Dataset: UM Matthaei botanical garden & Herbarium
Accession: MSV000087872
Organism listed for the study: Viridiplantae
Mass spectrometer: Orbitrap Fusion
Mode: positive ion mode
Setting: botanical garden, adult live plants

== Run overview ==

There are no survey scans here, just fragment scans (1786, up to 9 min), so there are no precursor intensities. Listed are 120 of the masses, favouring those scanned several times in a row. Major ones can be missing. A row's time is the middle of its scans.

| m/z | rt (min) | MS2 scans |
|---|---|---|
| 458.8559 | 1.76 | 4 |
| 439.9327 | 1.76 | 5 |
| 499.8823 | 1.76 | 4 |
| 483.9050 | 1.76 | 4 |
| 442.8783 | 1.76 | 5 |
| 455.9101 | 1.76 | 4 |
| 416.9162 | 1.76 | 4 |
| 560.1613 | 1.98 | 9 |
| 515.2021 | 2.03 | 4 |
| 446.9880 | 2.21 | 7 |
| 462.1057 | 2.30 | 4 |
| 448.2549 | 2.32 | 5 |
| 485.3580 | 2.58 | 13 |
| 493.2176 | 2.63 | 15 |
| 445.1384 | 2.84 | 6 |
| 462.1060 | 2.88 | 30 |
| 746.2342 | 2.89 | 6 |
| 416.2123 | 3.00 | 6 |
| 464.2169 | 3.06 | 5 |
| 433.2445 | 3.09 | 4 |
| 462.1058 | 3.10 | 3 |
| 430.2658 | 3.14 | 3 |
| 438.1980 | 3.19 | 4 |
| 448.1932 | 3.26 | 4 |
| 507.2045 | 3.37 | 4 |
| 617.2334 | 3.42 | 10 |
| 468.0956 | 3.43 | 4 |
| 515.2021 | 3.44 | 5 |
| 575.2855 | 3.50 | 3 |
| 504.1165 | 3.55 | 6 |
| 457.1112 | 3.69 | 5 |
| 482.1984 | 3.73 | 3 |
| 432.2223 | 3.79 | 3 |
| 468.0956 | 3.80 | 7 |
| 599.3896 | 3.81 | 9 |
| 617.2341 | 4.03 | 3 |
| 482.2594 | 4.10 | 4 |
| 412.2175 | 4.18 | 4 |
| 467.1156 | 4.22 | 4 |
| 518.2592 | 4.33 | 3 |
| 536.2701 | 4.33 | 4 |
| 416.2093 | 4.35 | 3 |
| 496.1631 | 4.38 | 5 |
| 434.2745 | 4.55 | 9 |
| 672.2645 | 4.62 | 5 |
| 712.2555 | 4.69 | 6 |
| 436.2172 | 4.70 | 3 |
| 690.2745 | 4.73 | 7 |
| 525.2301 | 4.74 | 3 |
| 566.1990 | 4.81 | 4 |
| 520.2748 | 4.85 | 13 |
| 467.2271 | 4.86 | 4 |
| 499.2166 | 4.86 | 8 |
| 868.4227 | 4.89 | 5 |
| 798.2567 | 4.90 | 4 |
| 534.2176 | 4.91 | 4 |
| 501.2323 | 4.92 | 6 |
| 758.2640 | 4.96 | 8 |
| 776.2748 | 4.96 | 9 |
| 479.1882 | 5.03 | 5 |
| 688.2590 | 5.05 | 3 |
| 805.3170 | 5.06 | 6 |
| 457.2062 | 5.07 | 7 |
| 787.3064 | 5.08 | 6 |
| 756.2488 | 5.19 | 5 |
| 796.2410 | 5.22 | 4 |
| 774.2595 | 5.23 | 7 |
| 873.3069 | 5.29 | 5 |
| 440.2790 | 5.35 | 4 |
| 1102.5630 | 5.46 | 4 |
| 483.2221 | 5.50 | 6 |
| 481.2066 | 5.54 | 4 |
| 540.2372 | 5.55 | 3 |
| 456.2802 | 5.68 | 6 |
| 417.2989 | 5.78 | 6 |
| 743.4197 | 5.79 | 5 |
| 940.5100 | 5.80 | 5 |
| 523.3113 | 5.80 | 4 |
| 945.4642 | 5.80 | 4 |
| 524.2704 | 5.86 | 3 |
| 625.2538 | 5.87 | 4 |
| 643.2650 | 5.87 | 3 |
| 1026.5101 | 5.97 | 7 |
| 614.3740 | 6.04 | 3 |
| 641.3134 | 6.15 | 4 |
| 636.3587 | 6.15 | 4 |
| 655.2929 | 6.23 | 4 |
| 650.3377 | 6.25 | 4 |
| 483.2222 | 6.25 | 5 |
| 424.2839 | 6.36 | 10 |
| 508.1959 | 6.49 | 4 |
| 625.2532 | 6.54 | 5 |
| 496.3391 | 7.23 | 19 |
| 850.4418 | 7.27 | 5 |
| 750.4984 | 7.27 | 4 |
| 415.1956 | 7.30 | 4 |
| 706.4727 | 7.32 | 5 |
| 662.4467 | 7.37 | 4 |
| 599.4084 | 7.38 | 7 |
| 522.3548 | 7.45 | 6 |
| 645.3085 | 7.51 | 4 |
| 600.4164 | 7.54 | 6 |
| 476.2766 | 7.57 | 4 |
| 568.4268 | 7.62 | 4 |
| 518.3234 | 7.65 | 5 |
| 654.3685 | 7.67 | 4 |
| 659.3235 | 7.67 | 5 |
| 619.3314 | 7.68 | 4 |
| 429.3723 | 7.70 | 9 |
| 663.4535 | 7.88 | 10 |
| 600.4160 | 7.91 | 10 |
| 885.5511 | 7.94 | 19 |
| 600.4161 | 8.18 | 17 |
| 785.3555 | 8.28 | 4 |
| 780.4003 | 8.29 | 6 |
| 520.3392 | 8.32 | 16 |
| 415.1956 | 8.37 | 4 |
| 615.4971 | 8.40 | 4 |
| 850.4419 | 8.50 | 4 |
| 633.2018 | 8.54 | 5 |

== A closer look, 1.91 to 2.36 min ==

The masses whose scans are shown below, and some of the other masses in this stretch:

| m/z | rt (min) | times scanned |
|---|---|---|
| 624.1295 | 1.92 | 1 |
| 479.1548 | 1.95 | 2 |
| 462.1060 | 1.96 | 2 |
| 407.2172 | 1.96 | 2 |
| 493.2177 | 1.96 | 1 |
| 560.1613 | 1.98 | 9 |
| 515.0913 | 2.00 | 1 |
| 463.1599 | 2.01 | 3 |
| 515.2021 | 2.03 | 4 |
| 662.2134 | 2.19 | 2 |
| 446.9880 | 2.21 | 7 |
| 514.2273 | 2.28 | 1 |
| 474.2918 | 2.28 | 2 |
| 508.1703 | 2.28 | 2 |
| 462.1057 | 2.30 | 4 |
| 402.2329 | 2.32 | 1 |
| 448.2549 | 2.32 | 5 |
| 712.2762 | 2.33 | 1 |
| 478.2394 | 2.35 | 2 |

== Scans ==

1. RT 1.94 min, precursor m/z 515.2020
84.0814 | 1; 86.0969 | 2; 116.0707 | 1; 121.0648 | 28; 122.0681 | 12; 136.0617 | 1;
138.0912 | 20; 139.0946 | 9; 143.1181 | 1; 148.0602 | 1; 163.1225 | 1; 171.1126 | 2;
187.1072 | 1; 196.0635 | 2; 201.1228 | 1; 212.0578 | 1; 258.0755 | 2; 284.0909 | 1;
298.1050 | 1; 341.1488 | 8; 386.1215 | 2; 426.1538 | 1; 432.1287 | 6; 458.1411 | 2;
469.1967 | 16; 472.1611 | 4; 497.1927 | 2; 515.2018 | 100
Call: Level 4: C26H31N2O9+.
Fragment ions:
m/z 86.0969 C5H12N+
m/z 121.0648 C8H9O+
m/z 138.0912 C8H12NO+
m/z 143.1181 C7H15N2O+
m/z 148.0602 C5H10NO4+
m/z 163.1225 C10H15N2+
m/z 171.1126 C8H15N2O2+
m/z 258.0755 C14H12NO4+
m/z 284.0909 C16H14NO4+
m/z 341.1488 C19H21N2O4+ loss of C7H10O5
m/z 432.1287 C21H22NO9+ loss of C5H9N
m/z 469.1967 C25H29N2O7+ loss of CH2O2
m/z 472.1611 C24H26NO9+ loss of C2H5N
m/z 497.1927 C26H29N2O8+ loss of H2O
m/z 515.2018 precursor

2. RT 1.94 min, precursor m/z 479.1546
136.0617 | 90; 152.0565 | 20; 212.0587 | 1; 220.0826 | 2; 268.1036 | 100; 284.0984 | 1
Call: Ranked ion formulas (unconfirmed): C16H27N6O9S+ 0.53. The first would be C16H26N6O9S as [M+H]+. Under C16H27N6O9S+: assigned ions: 152.0565 C5H6N5O+, 136.0617 C5H6N5+. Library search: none.

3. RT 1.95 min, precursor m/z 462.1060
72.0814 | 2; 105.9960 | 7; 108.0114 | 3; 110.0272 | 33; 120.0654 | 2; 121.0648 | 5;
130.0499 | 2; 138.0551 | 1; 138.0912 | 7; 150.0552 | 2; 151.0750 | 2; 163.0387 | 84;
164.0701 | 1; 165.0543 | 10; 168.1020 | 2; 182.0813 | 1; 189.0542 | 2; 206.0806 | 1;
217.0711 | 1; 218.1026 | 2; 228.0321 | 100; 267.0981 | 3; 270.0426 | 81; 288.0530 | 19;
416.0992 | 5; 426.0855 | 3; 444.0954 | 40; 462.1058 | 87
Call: The ion is C18H24NO11S+. Confidence 0.96.
Fragment ions:
m/z 105.9960 C2H4NO2S+
m/z 110.0272 C2H8NO2S+
m/z 121.0648 C8H9O+
m/z 138.0912 C8H12NO+
m/z 163.0387 C9H7O3+
m/z 165.0543 C9H9O3+
m/z 228.0321 C9H10NO4S+
m/z 270.0426 C11H12NO5S+ loss of C7H12O6
m/z 288.0530 C11H14NO6S+ loss of C7H10O5
m/z 444.0954 C18H22NO10S+ loss of H2O
m/z 462.1058 precursor

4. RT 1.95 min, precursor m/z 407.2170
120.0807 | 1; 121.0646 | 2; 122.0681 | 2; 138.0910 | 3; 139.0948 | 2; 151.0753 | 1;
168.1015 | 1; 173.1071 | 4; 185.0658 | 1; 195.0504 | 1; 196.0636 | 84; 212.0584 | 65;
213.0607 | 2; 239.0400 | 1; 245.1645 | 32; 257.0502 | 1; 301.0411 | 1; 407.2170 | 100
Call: Neutral losses: C6H10O5 to 245.1645. Ranked ion formulas (unconfirmed): C21H31N2O6+ 0.67. Under C21H31N2O6+: fragments: 245.1645 C15H21N2O+, 173.1071 C11H13N2+. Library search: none.

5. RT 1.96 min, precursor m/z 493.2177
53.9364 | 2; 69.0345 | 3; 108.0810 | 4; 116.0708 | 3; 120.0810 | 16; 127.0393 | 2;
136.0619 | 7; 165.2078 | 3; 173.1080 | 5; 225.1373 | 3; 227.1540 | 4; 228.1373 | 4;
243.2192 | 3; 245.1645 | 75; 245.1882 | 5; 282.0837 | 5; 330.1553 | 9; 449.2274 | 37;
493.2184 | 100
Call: Neutral losses: CO2 to 449.2274. Fragments with one fitting formula: 136.0619 C5H6N5+, 120.0810 C8H10N+. Formula: undetermined. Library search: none.

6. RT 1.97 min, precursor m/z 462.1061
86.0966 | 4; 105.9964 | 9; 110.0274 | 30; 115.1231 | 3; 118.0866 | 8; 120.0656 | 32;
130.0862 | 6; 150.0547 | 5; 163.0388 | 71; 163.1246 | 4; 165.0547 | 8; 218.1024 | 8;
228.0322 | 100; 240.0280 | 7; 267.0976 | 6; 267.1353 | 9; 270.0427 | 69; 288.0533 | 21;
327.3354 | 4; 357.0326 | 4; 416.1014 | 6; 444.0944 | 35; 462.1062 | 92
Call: Likely formula C18H23NO11S ([M+H]+, ion C18H24NO11S+). Confidence 0.92.
Fragment ions:
m/z 105.9964 C2H4NO2S+
m/z 110.0274 C2H8NO2S+
m/z 118.0866 C5H12NO2+
m/z 120.0656 C4H10NO3+
m/z 130.0862 C6H12NO2+
m/z 150.0547 C8H8NO2+
m/z 163.0388 C9H7O3+
m/z 165.0547 C9H9O3+
m/z 218.1024 C9H16NO5+
m/z 228.0322 C9H10NO4S+
m/z 270.0427 C11H12NO5S+ loss of C7H12O6
m/z 288.0533 C11H14NO6S+ loss of C7H10O5
m/z 416.1014 C17H22NO9S+ loss of CH2O2
m/z 444.0944 C18H22NO10S+ loss of H2O
m/z 462.1062 precursor

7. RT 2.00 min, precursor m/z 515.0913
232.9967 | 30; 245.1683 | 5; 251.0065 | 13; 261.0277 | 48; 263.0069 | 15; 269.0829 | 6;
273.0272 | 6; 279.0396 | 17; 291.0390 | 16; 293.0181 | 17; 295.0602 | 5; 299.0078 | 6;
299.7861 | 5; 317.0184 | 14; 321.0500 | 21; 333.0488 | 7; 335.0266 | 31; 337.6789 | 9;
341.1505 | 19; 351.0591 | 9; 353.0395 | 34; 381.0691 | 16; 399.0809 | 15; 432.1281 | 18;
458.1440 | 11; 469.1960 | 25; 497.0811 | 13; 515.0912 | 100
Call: Neutral losses: H2O to 497.0811, C6H10O5 to 353.0395. Ranked ion formulas (unconfirmed): C22H24N2NaO7S2+ 0.54. The first would be C22H24N2O7S2 as [M+Na]+. Under C22H24N2NaO7S2+: assigned ions: 497.0811 C22H22N2NaO6S2+, 399.0809 C18H20N2NaO3S2+, 353.0395 C16H14N2NaO2S2+, 341.1505 C19H21N2O4+, 335.0266 C15H8N2NaO6+, 321.0500 C16H14N2NaS2+, 317.0184 C16H10N2NaS2+, 293.0181 C14H10N2NaS2+. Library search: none.

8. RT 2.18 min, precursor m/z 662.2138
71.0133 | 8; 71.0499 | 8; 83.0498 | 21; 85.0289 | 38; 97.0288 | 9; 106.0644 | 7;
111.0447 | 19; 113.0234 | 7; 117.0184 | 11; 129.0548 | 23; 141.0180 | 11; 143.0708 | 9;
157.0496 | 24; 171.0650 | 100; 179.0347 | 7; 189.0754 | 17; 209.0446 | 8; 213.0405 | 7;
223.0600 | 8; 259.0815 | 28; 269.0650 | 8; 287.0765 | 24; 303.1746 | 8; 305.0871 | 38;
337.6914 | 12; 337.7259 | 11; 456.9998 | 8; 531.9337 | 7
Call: Likely formula C24H36O20 ([M+NH4]+, ion C24H40NO20+). Confidence 0.90. Likely class: Organooxygen compounds.
Fragment ions:
m/z 71.0133 C3H3O2+
m/z 71.0499 C4H7O+
m/z 83.0498 C5H7O+
m/z 85.0289 C4H5O2+
m/z 97.0288 C5H5O2+
m/z 111.0447 C6H7O2+
m/z 113.0234 C5H5O3+
m/z 117.0184 C4H5O4+
m/z 129.0548 C6H9O3+
m/z 141.0180 C6H5O4+
m/z 143.0708 C7H11O3+
m/z 157.0496 C7H9O4+
m/z 171.0650 C8H11O4+
m/z 179.0347 C9H7O4+
m/z 189.0754 C8H13O5+
m/z 209.0446 C10H9O5+
m/z 223.0600 C11H11O5+
m/z 259.0815 C11H15O7+
m/z 269.0650 C12H13O7+
m/z 287.0765 C12H15O8+
m/z 303.1746 C22H23O+
m/z 305.0871 C12H17O9+

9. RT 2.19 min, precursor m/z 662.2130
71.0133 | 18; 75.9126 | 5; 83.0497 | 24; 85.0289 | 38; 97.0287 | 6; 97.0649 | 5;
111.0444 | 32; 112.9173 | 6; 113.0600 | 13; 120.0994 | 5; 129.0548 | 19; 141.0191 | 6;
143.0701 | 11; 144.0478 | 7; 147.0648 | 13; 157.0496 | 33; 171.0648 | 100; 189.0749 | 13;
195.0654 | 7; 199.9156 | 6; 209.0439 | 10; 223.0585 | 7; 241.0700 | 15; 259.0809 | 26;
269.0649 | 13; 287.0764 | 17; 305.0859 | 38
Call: Likely formula C24H36O20 ([M+NH4]+, ion C24H40NO20+). Confidence 0.92.
Fragment ions:
m/z 71.0133 C3H3O2+
m/z 83.0497 C5H7O+
m/z 85.0289 C4H5O2+
m/z 97.0287 C5H5O2+
m/z 97.0649 C6H9O+
m/z 111.0444 C6H7O2+
m/z 113.0600 C6H9O2+
m/z 129.0548 C6H9O3+
m/z 141.0191 C6H5O4+
m/z 143.0701 C7H11O3+
m/z 147.0648 C6H11O4+
m/z 157.0496 C7H9O4+
m/z 171.0648 C8H11O4+
m/z 189.0749 C8H13O5+
m/z 195.0654 C10H11O4+
m/z 209.0439 C10H9O5+
m/z 241.0700 C11H13O6+
m/z 259.0809 C11H15O7+
m/z 269.0649 C12H13O7+
m/z 287.0764 C12H15O8+
m/z 305.0859 C12H17O9+

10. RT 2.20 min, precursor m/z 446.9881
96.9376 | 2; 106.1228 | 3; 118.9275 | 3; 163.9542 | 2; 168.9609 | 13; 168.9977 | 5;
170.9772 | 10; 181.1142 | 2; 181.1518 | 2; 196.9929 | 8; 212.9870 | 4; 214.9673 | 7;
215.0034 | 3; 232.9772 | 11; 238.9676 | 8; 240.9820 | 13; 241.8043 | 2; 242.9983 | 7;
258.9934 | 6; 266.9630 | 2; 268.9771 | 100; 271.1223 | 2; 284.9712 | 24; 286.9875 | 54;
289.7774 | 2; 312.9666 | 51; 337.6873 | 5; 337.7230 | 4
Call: Reads as inorganic or metal-containing ion. Confidence 0.80.

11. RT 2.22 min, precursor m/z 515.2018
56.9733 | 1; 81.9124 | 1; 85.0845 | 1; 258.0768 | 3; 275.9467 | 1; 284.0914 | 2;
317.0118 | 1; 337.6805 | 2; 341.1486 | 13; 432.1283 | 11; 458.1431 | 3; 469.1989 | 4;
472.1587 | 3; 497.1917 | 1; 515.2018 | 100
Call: C26H31N2O9+ fits the precursor's mass; [M+H]+ of C26H30N2O9. Structure not assigned.
Fragment ions:
m/z 258.0768 C14H12NO4+
m/z 284.0914 C16H14NO4+
m/z 341.1486 C19H21N2O4+ loss of C7H10O5
m/z 432.1283 C21H22NO9+ loss of C5H9N
m/z 458.1431 C23H24NO9+ loss of C3H7N
m/z 472.1587 C24H26NO9+ loss of C2H5N
m/z 497.1917 C26H29N2O8+ loss of H2O
m/z 515.2018 precursor

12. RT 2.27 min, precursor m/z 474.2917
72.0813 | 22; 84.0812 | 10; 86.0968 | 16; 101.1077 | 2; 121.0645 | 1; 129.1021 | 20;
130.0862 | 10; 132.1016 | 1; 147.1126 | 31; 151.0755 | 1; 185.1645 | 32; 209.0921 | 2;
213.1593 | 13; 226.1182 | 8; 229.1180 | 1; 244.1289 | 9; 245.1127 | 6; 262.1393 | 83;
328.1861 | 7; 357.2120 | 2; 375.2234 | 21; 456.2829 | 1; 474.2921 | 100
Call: Likely formula C21H39N5O7 ([M+H]+, ion C21H40N5O7+). Confidence 1.00. Likely class: Polypeptides.
Fragment ions:
m/z 72.0813 C4H10N+
m/z 84.0812 C5H10N+
m/z 86.0968 C5H12N+
m/z 129.1021 C6H13N2O+
m/z 130.0862 C6H12NO2+
m/z 147.1126 C6H15N2O2+
m/z 185.1645 C10H21N2O+
m/z 213.1593 C11H21N2O2+
m/z 226.1182 C10H16N3O3+
m/z 244.1289 C10H18N3O4+
m/z 245.1127 C10H17N2O5+
m/z 262.1393 C10H20N3O5+
m/z 328.1861 C15H26N3O5+ loss of C6H14N2O2
m/z 375.2234 C16H31N4O6+ loss of C5H9NO
m/z 474.2921 precursor

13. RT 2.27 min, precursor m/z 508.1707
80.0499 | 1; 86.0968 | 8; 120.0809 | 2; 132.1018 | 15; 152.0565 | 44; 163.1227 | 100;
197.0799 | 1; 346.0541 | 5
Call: Fragments with one fitting formula: 163.1227 C10H15N2+, 132.1018 C6H14NO2+, 86.0968 C5H12N+. Formula: undetermined. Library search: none.

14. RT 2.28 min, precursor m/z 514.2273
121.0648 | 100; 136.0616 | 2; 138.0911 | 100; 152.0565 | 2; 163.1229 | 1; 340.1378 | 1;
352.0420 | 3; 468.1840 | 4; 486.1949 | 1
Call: Fragments with one fitting formula: 138.0911 C8H12NO+, 121.0648 C8H9O+. Formula: undetermined. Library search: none.

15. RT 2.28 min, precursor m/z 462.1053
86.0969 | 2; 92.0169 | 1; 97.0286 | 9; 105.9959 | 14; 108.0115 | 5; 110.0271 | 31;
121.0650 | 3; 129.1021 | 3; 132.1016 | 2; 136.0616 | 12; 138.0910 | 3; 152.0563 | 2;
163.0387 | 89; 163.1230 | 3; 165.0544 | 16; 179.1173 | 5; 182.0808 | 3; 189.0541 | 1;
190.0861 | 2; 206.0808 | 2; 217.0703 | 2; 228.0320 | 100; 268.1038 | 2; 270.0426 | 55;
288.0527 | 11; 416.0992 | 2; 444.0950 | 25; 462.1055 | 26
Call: Likely formula C18H23NO11S ([M+H]+, ion C18H24NO11S+). Confidence 0.93.
Fragment ions:
m/z 97.0286 C5H5O2+
m/z 105.9959 C2H4NO2S+
m/z 108.0115 C2H6NO2S+
m/z 110.0271 C2H8NO2S+
m/z 163.0387 C9H7O3+
m/z 165.0544 C9H9O3+
m/z 228.0320 C9H10NO4S+
m/z 270.0426 C11H12NO5S+ loss of C7H12O6
m/z 288.0527 C11H14NO6S+ loss of C7H10O5
m/z 444.0950 C18H22NO10S+ loss of H2O
m/z 462.1055 precursor

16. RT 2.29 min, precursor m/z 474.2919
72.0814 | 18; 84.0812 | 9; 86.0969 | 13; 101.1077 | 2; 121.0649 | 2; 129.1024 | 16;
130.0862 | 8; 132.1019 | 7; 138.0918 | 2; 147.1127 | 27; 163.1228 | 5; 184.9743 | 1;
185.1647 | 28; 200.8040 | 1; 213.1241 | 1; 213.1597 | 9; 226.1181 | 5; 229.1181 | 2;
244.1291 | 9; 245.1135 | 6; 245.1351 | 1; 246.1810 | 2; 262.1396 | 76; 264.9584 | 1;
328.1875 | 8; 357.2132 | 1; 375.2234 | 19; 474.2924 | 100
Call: Likely formula C21H39N5O7 ([M+H]+, ion C21H40N5O7+). Confidence 1.00. Likely class: Polypeptides.
Fragment ions:
m/z 72.0814 C4H10N+
m/z 84.0812 C5H10N+
m/z 86.0969 C5H12N+
m/z 129.1024 C6H13N2O+
m/z 130.0862 C6H12NO2+
m/z 132.1019 C6H14NO2+
m/z 147.1127 C6H15N2O2+
m/z 163.1228 C10H15N2+
m/z 185.1647 C10H21N2O+
m/z 213.1597 C11H21N2O2+
m/z 226.1181 C10H16N3O3+
m/z 244.1291 C10H18N3O4+
m/z 245.1135 C10H17N2O5+
m/z 262.1396 C10H20N3O5+
m/z 328.1875 C15H26N3O5+ loss of C6H14N2O2
m/z 375.2234 C16H31N4O6+ loss of C5H9NO
m/z 474.2924 precursor

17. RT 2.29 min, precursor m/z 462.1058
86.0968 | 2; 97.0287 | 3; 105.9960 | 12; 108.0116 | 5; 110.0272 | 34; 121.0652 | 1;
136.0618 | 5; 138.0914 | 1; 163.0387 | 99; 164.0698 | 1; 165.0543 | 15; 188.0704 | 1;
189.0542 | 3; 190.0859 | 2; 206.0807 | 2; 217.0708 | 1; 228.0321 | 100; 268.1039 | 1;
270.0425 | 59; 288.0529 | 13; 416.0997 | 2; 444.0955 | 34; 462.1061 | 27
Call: The ion is C18H24NO11S+. Confidence 0.96.
Fragment ions:
m/z 105.9960 C2H4NO2S+
m/z 108.0116 C2H6NO2S+
m/z 110.0272 C2H8NO2S+
m/z 163.0387 C9H7O3+
m/z 165.0543 C9H9O3+
m/z 228.0321 C9H10NO4S+
m/z 270.0425 C11H12NO5S+ loss of C7H12O6
m/z 288.0529 C11H14NO6S+ loss of C7H10O5
m/z 444.0955 C18H22NO10S+ loss of H2O
m/z 462.1061 precursor

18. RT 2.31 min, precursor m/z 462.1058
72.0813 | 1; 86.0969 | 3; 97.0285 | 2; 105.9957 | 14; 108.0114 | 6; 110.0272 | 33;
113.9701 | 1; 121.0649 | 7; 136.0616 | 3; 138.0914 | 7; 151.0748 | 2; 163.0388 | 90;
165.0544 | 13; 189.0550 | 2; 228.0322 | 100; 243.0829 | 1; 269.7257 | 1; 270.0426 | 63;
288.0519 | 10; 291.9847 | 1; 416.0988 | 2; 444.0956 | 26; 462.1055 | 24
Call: The ion is C18H24NO11S+. Confidence 0.96.
Fragment ions:
m/z 105.9957 C2H4NO2S+
m/z 108.0114 C2H6NO2S+
m/z 110.0272 C2H8NO2S+
m/z 121.0649 C8H9O+
m/z 138.0914 C8H12NO+
m/z 163.0388 C9H7O3+
m/z 165.0544 C9H9O3+
m/z 228.0322 C9H10NO4S+
m/z 270.0426 C11H12NO5S+ loss of C7H12O6
m/z 444.0956 C18H22NO10S+ loss of H2O
m/z 462.1055 precursor

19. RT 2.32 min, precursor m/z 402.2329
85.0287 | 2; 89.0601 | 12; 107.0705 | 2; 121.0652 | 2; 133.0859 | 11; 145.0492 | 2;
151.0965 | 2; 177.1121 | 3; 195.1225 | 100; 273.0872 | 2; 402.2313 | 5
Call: Ranked ion formulas (unconfirmed): C16H36NO10+ 0.72. The first would be C16H32O10 as [M+NH4]+. Under C16H36NO10+: fragment formulas: 195.1225 C8H19O5+, 133.0859 C6H13O3+, 89.0601 C4H9O2+. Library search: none.

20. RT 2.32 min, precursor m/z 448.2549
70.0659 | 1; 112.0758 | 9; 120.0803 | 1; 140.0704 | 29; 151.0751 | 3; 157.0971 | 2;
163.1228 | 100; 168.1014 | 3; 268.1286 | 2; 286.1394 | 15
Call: Fragments with one fitting formula: 163.1228 C10H15N2+, 140.0704 C7H10NO2+, 112.0758 C6H10NO+. Ranked ion formulas (unconfirmed): C22H34N5O5+ 0.40. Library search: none.

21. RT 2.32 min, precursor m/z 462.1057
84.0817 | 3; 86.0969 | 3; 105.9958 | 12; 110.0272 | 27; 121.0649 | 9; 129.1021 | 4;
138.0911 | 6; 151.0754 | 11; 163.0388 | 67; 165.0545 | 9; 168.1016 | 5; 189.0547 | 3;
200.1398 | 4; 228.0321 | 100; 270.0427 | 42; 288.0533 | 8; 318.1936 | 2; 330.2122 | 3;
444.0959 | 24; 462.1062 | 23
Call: Likely formula C18H23NO11S ([M+H]+, ion C18H24NO11S+). Confidence 0.93.
Fragment ions:
m/z 105.9958 C2H4NO2S+
m/z 110.0272 C2H8NO2S+
m/z 121.0649 C8H9O+
m/z 138.0911 C8H12NO+
m/z 151.0754 C9H11O2+
m/z 163.0388 C9H7O3+
m/z 165.0545 C9H9O3+
m/z 168.1016 C9H14NO2+
m/z 228.0321 C9H10NO4S+
m/z 270.0427 C11H12NO5S+ loss of C7H12O6
m/z 288.0533 C11H14NO6S+ loss of C7H10O5
m/z 444.0959 C18H22NO10S+ loss of H2O
m/z 462.1062 precursor

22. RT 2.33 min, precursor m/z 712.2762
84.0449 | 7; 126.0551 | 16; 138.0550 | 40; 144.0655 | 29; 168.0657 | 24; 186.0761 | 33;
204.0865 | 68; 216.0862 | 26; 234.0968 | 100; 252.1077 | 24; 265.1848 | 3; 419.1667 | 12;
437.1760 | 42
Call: Fragments with one fitting formula: 168.0657 C8H10NO3+, 144.0655 C6H10NO3+, 138.0550 C7H8NO2+, 126.0551 C6H8NO2+. Ranked ion formulas (unconfirmed): C28H46N3O18+ 0.41; C40H42NO11+ 0.11. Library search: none.

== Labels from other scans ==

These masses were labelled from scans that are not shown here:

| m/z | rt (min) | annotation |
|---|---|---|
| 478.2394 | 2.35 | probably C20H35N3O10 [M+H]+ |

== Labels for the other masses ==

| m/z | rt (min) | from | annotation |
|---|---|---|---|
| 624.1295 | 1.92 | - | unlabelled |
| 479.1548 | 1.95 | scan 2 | unlabelled |
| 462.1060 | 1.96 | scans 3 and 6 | probably C18H23NO11S [M+H]+ |
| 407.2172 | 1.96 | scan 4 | unlabelled |
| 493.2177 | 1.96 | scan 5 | unlabelled |
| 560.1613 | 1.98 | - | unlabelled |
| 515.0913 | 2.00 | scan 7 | unlabelled |
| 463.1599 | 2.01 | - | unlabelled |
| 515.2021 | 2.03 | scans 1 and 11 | probably C26H30N2O9 [M+H]+ |
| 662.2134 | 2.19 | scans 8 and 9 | probably C24H36O20 [M+NH4]+ |
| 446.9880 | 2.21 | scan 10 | probably an inorganic or metal-containing ion |
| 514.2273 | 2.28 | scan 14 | unlabelled |
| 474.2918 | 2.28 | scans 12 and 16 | probably C21H39N5O7 [M+H]+ |
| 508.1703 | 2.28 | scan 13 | unlabelled |
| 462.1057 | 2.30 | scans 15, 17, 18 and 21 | probably C18H23NO11S [M+H]+ |
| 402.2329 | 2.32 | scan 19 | unlabelled |
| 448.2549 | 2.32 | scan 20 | unlabelled |
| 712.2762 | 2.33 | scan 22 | unlabelled |